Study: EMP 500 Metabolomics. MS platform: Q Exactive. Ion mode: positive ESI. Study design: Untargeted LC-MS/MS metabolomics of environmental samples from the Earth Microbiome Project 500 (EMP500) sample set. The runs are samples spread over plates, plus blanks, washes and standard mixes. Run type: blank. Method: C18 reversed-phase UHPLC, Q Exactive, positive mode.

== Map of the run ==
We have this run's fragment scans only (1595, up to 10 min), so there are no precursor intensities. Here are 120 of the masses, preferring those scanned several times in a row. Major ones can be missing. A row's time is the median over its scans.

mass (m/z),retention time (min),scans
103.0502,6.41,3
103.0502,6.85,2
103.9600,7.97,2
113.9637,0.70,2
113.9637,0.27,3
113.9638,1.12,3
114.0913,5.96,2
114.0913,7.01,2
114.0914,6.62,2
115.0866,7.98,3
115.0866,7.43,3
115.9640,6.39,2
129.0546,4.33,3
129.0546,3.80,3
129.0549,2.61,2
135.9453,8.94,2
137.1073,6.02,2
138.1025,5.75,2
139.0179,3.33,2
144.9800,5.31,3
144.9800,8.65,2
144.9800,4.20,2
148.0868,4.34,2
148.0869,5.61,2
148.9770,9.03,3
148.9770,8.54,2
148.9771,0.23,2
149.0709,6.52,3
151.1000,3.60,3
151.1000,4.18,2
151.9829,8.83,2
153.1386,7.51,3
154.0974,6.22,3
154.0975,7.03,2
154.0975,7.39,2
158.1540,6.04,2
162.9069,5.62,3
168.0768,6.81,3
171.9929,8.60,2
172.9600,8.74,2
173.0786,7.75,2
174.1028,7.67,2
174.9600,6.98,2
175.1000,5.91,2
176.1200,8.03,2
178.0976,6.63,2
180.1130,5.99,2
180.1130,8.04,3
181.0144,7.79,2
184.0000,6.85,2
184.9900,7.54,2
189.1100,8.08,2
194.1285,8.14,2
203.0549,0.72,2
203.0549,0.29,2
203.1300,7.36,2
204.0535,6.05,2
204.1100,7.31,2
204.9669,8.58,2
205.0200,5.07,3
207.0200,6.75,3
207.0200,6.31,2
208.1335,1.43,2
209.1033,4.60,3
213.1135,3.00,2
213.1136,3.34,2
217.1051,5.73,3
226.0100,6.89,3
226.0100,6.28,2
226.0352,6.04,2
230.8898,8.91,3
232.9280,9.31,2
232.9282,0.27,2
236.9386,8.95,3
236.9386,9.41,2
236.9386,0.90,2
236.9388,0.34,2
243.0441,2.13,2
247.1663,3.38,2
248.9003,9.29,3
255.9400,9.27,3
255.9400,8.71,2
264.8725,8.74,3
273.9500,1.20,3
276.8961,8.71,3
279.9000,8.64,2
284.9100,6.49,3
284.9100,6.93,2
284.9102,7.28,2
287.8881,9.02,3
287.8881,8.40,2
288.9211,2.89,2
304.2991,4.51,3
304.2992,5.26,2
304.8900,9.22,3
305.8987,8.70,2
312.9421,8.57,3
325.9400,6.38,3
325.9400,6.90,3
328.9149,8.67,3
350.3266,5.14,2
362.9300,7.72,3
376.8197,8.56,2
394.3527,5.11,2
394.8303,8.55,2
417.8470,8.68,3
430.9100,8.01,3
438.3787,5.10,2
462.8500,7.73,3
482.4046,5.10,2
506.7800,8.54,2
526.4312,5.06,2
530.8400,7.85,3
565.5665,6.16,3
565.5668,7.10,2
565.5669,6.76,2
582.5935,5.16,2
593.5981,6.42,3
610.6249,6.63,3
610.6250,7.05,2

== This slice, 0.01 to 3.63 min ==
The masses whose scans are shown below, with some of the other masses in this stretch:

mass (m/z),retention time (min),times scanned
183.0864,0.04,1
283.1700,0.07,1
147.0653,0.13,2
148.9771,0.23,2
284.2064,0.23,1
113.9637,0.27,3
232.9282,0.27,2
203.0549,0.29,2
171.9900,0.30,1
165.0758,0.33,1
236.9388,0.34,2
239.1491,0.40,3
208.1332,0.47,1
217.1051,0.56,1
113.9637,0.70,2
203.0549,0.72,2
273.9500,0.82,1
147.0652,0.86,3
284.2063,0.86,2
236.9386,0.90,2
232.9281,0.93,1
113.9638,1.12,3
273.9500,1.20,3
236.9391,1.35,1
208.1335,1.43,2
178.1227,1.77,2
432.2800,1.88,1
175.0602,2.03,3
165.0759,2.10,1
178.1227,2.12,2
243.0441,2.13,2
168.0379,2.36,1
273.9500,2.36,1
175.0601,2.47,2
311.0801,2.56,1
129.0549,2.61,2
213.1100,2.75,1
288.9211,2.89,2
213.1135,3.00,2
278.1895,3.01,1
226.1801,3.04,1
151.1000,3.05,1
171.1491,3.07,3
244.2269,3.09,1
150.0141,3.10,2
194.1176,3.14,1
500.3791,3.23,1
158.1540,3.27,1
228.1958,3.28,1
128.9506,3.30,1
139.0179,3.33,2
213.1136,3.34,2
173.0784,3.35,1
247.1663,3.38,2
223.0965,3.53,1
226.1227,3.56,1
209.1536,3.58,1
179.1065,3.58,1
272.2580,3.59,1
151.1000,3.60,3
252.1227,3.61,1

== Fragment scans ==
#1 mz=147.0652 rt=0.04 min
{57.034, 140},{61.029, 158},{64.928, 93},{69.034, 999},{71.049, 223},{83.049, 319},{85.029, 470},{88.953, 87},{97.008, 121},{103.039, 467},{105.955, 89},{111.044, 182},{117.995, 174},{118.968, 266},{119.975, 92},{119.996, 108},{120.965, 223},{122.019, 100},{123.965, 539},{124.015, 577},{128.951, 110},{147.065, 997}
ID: Ion formula C6H11O4+; adduct and structure open.
Possible structures (probability): 0.21 Isosorbide, OC1COC2C(O)COC12 as [M+H]+; 0.08 1,5-anhydro-glucitol, OCC1OCC(O)C(O)C1O as [M+H-H2O]+; 0.07 Arabino-2-deoxyhexose, OCC1OC(O)CC(O)C1O as [M+H-H2O]+; 0.05 2-[(1R)-1,2-dihydroxyethyl]oxolane-3,4-diol, OCC(O)C1OCC(O)C1O as [M+H-H2O]+; 0.03 5-[(1R)-1,2-dihydroxyethyl]oxolane-2,4-diol, OCC(O)C1OC(O)CC1O as [M+H-H2O]+; 0.56 not listed
Annotated peaks: 57.034: C3H5O+ (loss of C3H6O3); 61.029: C2H5O2+ (loss of C4H6O2); 69.034: C4H5O+ (loss of C2H6O3); 71.049: C4H7O+ (loss of C2H4O3); 83.049: C5H7O+ (loss of CH2O2 + H2O); 85.029: C4H5O2+ (loss of C2H6O2); 103.039: C4H7O3+ (loss of C2H4O); 111.044: C6H7O2+ (loss of 2 H2O); 147.065: C6H11O4+ precursor

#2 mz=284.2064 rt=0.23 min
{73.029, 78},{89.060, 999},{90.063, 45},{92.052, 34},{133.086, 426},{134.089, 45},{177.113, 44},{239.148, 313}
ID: Ion C12H30NO6+, likely [M+NH4]+ of C12H26O6; structure open. Likely class: Organooxygen compounds.
Possible structures for C12H26O6 [M+NH4]+ (probability): 0.54 3,6,9,12,15-Pentaoxaheptadecan-1-ol, CCOCCOCCOCCOCCOCCO; 0.46 not listed
Annotated peaks: 73.029: C3H5O2+; 89.060: C4H9O2+; 133.086: C6H13O3+; 239.148: C10H23O6+ (loss of C2H7N)

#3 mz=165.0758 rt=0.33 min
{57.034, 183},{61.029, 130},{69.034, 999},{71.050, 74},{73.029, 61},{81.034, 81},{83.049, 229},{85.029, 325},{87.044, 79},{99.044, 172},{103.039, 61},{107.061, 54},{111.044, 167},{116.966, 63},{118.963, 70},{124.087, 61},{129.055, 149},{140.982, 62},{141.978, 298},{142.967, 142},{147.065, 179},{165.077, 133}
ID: Ion formula C6H13O5+; adduct and structure open. Likely class: Organooxygen compounds.
Annotated peaks: 57.034: C3H5O+; 61.029: C2H5O2+; 69.034: C4H5O+; 71.050: C4H7O+ (loss of C2H6O4); 73.029: C3H5O2+ (loss of C3H8O3); 81.034: C5H5O+; 83.049: C5H7O+; 85.029: C4H5O2+; 87.044: C4H7O2+ (loss of C2H6O3); 99.044: C5H7O2+; 103.039: C4H7O3+ (loss of C2H6O2); 111.044: C6H7O2+ (loss of 3 H2O); 129.055: C6H9O3+ (loss of 2 H2O); 147.065: C6H11O4+ (loss of H2O); 165.077: C6H13O5+ precursor

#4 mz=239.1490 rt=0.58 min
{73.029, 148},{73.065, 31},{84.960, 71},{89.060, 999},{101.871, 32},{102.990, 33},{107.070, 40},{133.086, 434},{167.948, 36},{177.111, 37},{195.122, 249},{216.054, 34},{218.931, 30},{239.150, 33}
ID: Ion formula C10H23O6+; adduct and structure open. Likely class: Organooxygen compounds. May be an in-source fragment.
Annotated peaks: 73.029: C3H5O2+; 89.060: C4H9O2+; 133.086: C6H13O3+; 195.122: C8H19O5+ (loss of C2H4O); 239.150: C10H23O6+ precursor

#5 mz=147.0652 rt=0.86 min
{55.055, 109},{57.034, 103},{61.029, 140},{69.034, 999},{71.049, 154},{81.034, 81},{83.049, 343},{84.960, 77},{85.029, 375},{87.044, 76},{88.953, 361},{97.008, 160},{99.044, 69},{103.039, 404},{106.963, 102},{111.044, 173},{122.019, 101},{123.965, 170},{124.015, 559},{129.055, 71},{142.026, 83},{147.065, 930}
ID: Ion formula C6H11O4+; adduct and structure open.
Possible structures (probability): 0.21 Isosorbide, OC1COC2C(O)COC12 as [M+H]+; 0.08 1,5-anhydro-glucitol, OCC1OCC(O)C(O)C1O as [M+H-H2O]+; 0.07 Arabino-2-deoxyhexose, OCC1OC(O)CC(O)C1O as [M+H-H2O]+; 0.05 2-[(1R)-1,2-dihydroxyethyl]oxolane-3,4-diol, OCC(O)C1OCC(O)C1O as [M+H-H2O]+; 0.03 5-[(1R)-1,2-dihydroxyethyl]oxolane-2,4-diol, OCC(O)C1OC(O)CC1O as [M+H-H2O]+; 0.56 not listed
Annotated peaks: 55.055: C4H7+ (loss of C2H4O4); 57.034: C3H5O+ (loss of C3H6O3); 61.029: C2H5O2+ (loss of C4H6O2); 69.034: C4H5O+ (loss of C2H6O3); 71.049: C4H7O+ (loss of C2H4O3); 81.034: C5H5O+; 83.049: C5H7O+ (loss of CH2O2 + H2O); 85.029: C4H5O2+ (loss of C2H6O2); 87.044: C4H7O2+ (loss of C2H4O2); 99.044: C5H7O2+ (loss of CH4O2); 103.039: C4H7O3+ (loss of C2H4O); 111.044: C6H7O2+ (loss of 2 H2O); 129.055: C6H9O3+ (loss of H2O); 147.065: C6H11O4+ precursor

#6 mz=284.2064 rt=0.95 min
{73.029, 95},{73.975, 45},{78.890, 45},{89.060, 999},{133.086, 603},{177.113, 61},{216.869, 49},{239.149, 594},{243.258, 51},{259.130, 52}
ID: Ion C12H30NO6+, likely [M+NH4]+ of C12H26O6; structure open. Likely class: Organooxygen compounds.
Possible structures for C12H26O6 [M+NH4]+ (probability): 0.54 3,6,9,12,15-Pentaoxaheptadecan-1-ol, CCOCCOCCOCCOCCOCCO; 0.46 not listed
Annotated peaks: 73.029: C3H5O2+; 89.060: C4H9O2+; 133.086: C6H13O3+; 239.149: C10H23O6+ (loss of C2H7N)

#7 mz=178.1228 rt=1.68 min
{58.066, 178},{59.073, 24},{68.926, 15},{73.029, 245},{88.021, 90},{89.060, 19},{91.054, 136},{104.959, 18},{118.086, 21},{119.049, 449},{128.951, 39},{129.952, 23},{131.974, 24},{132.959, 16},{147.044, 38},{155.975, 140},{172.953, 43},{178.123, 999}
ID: Ion formula C11H16NO+; adduct and structure open.
Possible structures for C11H16NO [M]+ (probability): 0.40 trimethyl(phenacyl)azanium, C[N+](C)(C)CC(=O)c1ccccc1; 0.14 (2-formylphenyl)methyl-trimethylazanium, C[N+](C)(C)Cc1ccccc1C=O; 0.10 (3-formylphenyl)methyl-trimethylazanium, C[N+](C)(C)Cc1cccc(C=O)c1; 0.03 (4-formylphenyl)methyl-trimethylazanium, C[N+](C)(C)Cc1ccc(C=O)cc1; 0.33 not listed
Annotated peaks: 58.066: C3H8N+; 91.054: C7H7+ (loss of C4H9NO); 119.049: C8H7O+ (loss of C3H9N); 178.123: C11H16NO+ precursor

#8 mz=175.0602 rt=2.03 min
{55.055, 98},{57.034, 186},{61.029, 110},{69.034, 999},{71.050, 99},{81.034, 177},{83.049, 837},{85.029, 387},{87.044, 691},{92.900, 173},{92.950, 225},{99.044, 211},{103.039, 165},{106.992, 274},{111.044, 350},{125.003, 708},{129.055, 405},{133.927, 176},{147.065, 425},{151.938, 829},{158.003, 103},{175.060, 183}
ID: Ion formula C7H11O5+; adduct and structure open.
Possible structures (probability): 0.29 O=COC1COC2C(O)COC12 as [M+H]+; 0.06 O=COC(CO)C1OCC(O)C1O as [M+H-H2O]+; 0.03 [2-(3,4-dihydroxyoxolan-2-yl)-2-hydroxyethyl] formate, O=COCC(O)C1OCC(O)C1O as [M+H-H2O]+; 0.62 not listed
Annotated peaks: 55.055: C4H7+; 57.034: C3H5O+; 61.029: C2H5O2+; 69.034: C4H5O+; 71.050: C4H7O+; 81.034: C5H5O+ (loss of C2H6O4); 83.049: C5H7O+ (loss of C2H4O4); 85.029: C4H5O2+ (loss of C3H6O3); 87.044: C4H7O2+ (loss of C3H4O3); 99.044: C5H7O2+ (loss of C2H4O3); 103.039: C4H7O3+ (loss of C3H4O2); 111.044: C6H7O2+ (loss of CH2O2 + H2O); 129.055: C6H9O3+ (loss of CH2O2); 147.065: C6H11O4+ (loss of CO); 175.060: C7H11O5+ precursor

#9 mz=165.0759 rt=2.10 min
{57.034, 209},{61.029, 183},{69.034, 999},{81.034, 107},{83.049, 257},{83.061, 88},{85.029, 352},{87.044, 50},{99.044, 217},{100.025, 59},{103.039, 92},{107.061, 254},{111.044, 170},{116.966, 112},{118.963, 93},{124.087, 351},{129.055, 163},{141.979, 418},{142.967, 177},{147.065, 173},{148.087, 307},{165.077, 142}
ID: Ion formula C6H13O5+; adduct and structure open.
Annotated peaks: 57.034: C3H5O+; 61.029: C2H5O2+; 69.034: C4H5O+; 81.034: C5H5O+; 83.049: C5H7O+; 85.029: C4H5O2+; 87.044: C4H7O2+ (loss of C2H6O3); 99.044: C5H7O2+; 103.039: C4H7O3+ (loss of C2H6O2); 111.044: C6H7O2+ (loss of 3 H2O); 129.055: C6H9O3+ (loss of 2 H2O); 147.065: C6H11O4+ (loss of H2O); 165.077: C6H13O5+ precursor

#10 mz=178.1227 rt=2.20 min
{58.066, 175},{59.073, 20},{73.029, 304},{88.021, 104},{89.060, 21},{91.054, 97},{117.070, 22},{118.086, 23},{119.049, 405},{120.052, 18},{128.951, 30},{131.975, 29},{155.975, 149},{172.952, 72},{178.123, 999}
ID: Ion formula C11H16NO+; adduct and structure open.
Possible structures for C11H16NO [M]+ (probability): 0.40 trimethyl(phenacyl)azanium, C[N+](C)(C)CC(=O)c1ccccc1; 0.14 (2-formylphenyl)methyl-trimethylazanium, C[N+](C)(C)Cc1ccccc1C=O; 0.10 (3-formylphenyl)methyl-trimethylazanium, C[N+](C)(C)Cc1cccc(C=O)c1; 0.03 (4-formylphenyl)methyl-trimethylazanium, C[N+](C)(C)Cc1ccc(C=O)cc1; 0.33 not listed
Annotated peaks: 58.066: C3H8N+; 91.054: C7H7+ (loss of C4H9NO); 117.070: C9H9+ (loss of C2H7NO); 119.049: C8H7O+ (loss of C3H9N); 178.123: C11H16NO+ precursor

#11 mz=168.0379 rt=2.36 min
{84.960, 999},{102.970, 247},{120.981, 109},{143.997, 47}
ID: Likely inorganic or metal-containing ion.

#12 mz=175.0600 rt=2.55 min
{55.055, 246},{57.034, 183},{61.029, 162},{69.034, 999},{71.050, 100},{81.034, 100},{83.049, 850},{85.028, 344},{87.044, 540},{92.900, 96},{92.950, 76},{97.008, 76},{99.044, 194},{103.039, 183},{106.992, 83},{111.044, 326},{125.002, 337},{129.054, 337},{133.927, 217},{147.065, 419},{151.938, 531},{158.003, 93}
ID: Ion formula C7H11O5+; adduct and structure open.
Possible structures (probability): 0.29 O=COC1COC2C(O)COC12 as [M+H]+; 0.06 O=COC(CO)C1OCC(O)C1O as [M+H-H2O]+; 0.03 [2-(3,4-dihydroxyoxolan-2-yl)-2-hydroxyethyl] formate, O=COCC(O)C1OCC(O)C1O as [M+H-H2O]+; 0.62 not listed
Annotated peaks: 55.055: C4H7+; 57.034: C3H5O+; 61.029: C2H5O2+; 69.034: C4H5O+; 71.050: C4H7O+; 81.034: C5H5O+ (loss of C2H6O4); 83.049: C5H7O+ (loss of C2H4O4); 85.028: C4H5O2+ (loss of C3H6O3); 87.044: C4H7O2+ (loss of C3H4O3); 99.044: C5H7O2+ (loss of C2H4O3); 103.039: C4H7O3+ (loss of C3H4O2); 111.044: C6H7O2+ (loss of CH2O2 + H2O); 129.054: C6H9O3+ (loss of CH2O2); 147.065: C6H11O4+ (loss of CO)

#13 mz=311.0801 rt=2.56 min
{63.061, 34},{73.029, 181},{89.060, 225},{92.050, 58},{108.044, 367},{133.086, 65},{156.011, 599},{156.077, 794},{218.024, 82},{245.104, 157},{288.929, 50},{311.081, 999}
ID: Putatively Sulfadimethoxine (C12H14N4O4S, [M+H]+): COc1cc(NS(=O)(=O)c2ccc(N)cc2)nc(OC)n1. (Benzenoids > Benzene and substituted derivatives).
Annotated peaks: 108.044: C6H6NO+; 156.011: C6H6NO2S+ (*S(=O)(=O)c1ccc(N)cc1); 156.077: C6H10N3O2+ (*Nc1cc(OC)nc(OC)n1); 218.024: C6H8N3O4S+ (*S(=O)(=O)Nc1cc(OC)nc(OC)n1); 245.104: C12H13N4O2+ (loss of H2O2S); 311.081: C12H15N4O4S+ precursor

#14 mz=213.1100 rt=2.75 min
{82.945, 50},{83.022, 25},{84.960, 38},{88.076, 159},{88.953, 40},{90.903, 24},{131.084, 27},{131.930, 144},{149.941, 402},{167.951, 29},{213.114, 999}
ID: Likely inorganic or metal-containing ion.

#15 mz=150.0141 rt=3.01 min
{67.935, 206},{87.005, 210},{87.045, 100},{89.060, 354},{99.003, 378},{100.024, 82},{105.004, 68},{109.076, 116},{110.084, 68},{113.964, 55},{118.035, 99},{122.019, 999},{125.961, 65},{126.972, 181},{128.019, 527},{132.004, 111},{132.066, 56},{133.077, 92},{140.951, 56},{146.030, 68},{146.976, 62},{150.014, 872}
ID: Mass differences fit H2O to 132.004, CO to 122.019.

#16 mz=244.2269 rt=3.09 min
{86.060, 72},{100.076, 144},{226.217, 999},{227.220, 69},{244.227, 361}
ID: Ion C14H30NO2+, likely [M+H]+ of C14H29NO2; structure open.
Annotated peaks: 86.060: C4H8NO+; 100.076: C5H10NO+; 226.217: C14H28NO+ (loss of H2O); 244.227: C14H30NO2+ precursor

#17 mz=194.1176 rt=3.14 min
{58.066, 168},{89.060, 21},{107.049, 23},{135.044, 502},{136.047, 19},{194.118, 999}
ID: Ion C11H16NO2+, likely [M]+ of C11H16NO2; structure open.
Possible structures for C11H16NO2 [M]+ (probability): 0.57 (4-carboxyphenyl)methyl-trimethylazanium, C[N+](C)(C)Cc1ccc(C(=O)O)cc1; 0.06 (3-carboxyphenyl)methyl-trimethylazanium, C[N+](C)(C)Cc1cccc(C(=O)O)c1; 0.37 not listed
Annotated peaks: 58.066: C3H8N+; 107.049: C7H7O+ (loss of C4H9NO); 135.044: C8H7O2+ (loss of C3H9N); 194.118: C11H16NO2+ precursor

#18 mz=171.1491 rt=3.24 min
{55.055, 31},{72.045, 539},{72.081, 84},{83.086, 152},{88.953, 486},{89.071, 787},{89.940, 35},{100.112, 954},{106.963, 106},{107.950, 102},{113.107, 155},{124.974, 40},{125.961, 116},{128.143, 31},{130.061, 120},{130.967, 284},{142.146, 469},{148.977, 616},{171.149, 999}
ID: Ion C9H19N2O+, likely [M+H]+ of C9H18N2O; structure open.
Possible structures for C9H18N2O [M+H]+ (probability): 0.33 3-Cyclohexyl-1,1-dimethylurea, CN(C)C(=O)NC1CCCCC1; 0.04 1-Cyclohexyl-3-ethylurea, CCNC(=O)NC1CCCCC1; 0.63 not listed
Annotated peaks: 72.045: C3H6NO+ (loss of C6H13N); 72.081: C4H10N+ (loss of C5H9NO); 83.086: C6H11+ (loss of C3H8N2O); 89.071: C3H9N2O+ (loss of C6H10); 100.112: C6H14N+ (loss of C3H5NO); 113.107: C6H13N2+ (loss of C3H6O); 171.149: C9H19N2O+ precursor

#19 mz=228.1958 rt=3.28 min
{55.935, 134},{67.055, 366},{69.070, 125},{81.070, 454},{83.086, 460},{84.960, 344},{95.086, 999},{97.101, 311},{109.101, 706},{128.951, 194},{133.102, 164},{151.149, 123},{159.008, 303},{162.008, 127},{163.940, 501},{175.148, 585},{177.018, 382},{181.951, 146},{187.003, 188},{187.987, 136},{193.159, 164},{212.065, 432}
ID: Ion formula C13H26NO2+; adduct and structure open.
Annotated peaks: 67.055: C5H7+; 69.070: C5H9+; 81.070: C6H9+; 83.086: C6H11+; 95.086: C7H11+; 97.101: C7H13+; 109.101: C8H13+; 133.102: C10H13+; 151.149: C11H19+ (loss of C2H7NO2); 175.148: C13H19+ (loss of 2 H2O + NH3); 193.159: C13H21O+ (loss of H2O + NH3)

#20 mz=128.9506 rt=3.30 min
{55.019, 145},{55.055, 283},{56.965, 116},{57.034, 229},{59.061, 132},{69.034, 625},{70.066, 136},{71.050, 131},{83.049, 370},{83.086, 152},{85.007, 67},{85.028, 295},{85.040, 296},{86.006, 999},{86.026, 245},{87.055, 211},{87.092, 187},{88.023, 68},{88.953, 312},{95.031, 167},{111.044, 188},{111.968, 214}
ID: Unassigned.

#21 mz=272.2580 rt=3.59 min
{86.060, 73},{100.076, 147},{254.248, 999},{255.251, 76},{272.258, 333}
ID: Ion C16H34NO2+, likely [M+H]+ of C16H33NO2; structure open.
Possible structures for C16H33NO2 [M+H]+ (probability): 0.11 CCCCCCCCCCCCN1CCOC(O)C1 (in silico); 0.89 not listed
Annotated peaks: 86.060: C4H8NO+; 100.076: C5H10NO+; 254.248: C16H32NO+ (loss of H2O); 272.258: C16H34NO2+ precursor

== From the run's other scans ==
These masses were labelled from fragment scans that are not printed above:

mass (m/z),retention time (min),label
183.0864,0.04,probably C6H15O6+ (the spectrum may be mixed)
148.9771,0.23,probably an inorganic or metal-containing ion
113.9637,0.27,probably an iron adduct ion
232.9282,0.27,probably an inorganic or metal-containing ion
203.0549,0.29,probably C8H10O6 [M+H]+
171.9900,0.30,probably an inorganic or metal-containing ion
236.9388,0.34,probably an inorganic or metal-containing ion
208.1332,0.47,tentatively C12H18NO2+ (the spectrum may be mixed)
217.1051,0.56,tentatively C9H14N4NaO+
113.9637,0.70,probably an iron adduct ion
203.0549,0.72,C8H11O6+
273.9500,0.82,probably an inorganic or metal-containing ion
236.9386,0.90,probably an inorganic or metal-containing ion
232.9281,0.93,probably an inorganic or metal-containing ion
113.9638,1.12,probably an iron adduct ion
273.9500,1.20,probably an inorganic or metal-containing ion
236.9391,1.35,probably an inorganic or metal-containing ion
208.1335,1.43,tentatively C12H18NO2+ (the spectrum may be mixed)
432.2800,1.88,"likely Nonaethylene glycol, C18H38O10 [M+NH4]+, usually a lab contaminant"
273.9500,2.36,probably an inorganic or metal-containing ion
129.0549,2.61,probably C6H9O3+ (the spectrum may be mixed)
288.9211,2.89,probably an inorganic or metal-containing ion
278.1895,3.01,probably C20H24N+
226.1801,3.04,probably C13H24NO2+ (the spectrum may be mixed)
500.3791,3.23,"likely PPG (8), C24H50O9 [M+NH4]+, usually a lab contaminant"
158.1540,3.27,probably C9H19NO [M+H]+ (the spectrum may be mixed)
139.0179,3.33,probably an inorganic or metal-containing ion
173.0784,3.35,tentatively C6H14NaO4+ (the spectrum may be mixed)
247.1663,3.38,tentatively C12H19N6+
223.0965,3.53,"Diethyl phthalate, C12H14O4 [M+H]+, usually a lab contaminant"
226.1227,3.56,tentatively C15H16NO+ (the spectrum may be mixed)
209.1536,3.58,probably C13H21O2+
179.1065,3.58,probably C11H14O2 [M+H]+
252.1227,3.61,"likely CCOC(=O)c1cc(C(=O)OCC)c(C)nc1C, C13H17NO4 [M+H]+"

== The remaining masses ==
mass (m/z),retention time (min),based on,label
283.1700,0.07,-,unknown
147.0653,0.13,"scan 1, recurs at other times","C6H11O4+ (perhaps background, or a peak's tail)"
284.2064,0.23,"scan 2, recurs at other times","probably C12H26O6 [M+NH4]+ (perhaps background, or a peak's tail)"
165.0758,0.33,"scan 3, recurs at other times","C6H13O5+ (perhaps background, or a peak's tail)"
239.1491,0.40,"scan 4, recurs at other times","C10H23O6+ (perhaps background, or a peak's tail)"
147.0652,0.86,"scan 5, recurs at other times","C6H11O4+ (perhaps background, or a peak's tail)"
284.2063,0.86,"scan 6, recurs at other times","probably C12H26O6 [M+NH4]+ (perhaps background, or a peak's tail)"
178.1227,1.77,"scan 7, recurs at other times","C11H16NO+ (perhaps background, or a peak's tail)"
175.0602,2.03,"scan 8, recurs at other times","C7H11O5+ (perhaps background, or a peak's tail)"
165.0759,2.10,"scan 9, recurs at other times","C6H13O5+ (perhaps background, or a peak's tail)"
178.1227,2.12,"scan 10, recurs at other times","C11H16NO+ (perhaps background, or a peak's tail)"
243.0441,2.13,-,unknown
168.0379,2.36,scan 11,probably an inorganic or metal-containing ion
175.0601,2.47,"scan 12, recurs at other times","C7H11O5+ (perhaps background, or a peak's tail)"
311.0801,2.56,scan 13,"putatively Sulfadimethoxine, C12H14N4O4S [M+H]+, often an added standard"
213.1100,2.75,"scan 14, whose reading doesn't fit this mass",unknown
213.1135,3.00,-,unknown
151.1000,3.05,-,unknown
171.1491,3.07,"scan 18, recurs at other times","probably C9H18N2O [M+H]+ (perhaps background, or a peak's tail)"
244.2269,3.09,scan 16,probably C14H29NO2 [M+H]+
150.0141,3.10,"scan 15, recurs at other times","unknown (perhaps background, or a peak's tail)"
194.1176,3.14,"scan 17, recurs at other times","probably C11H16NO2 [M]+ (perhaps background, or a peak's tail)"
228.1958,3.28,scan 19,C13H26NO2+
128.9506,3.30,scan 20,unknown
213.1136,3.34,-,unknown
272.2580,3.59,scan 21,probably C16H33NO2 [M+H]+
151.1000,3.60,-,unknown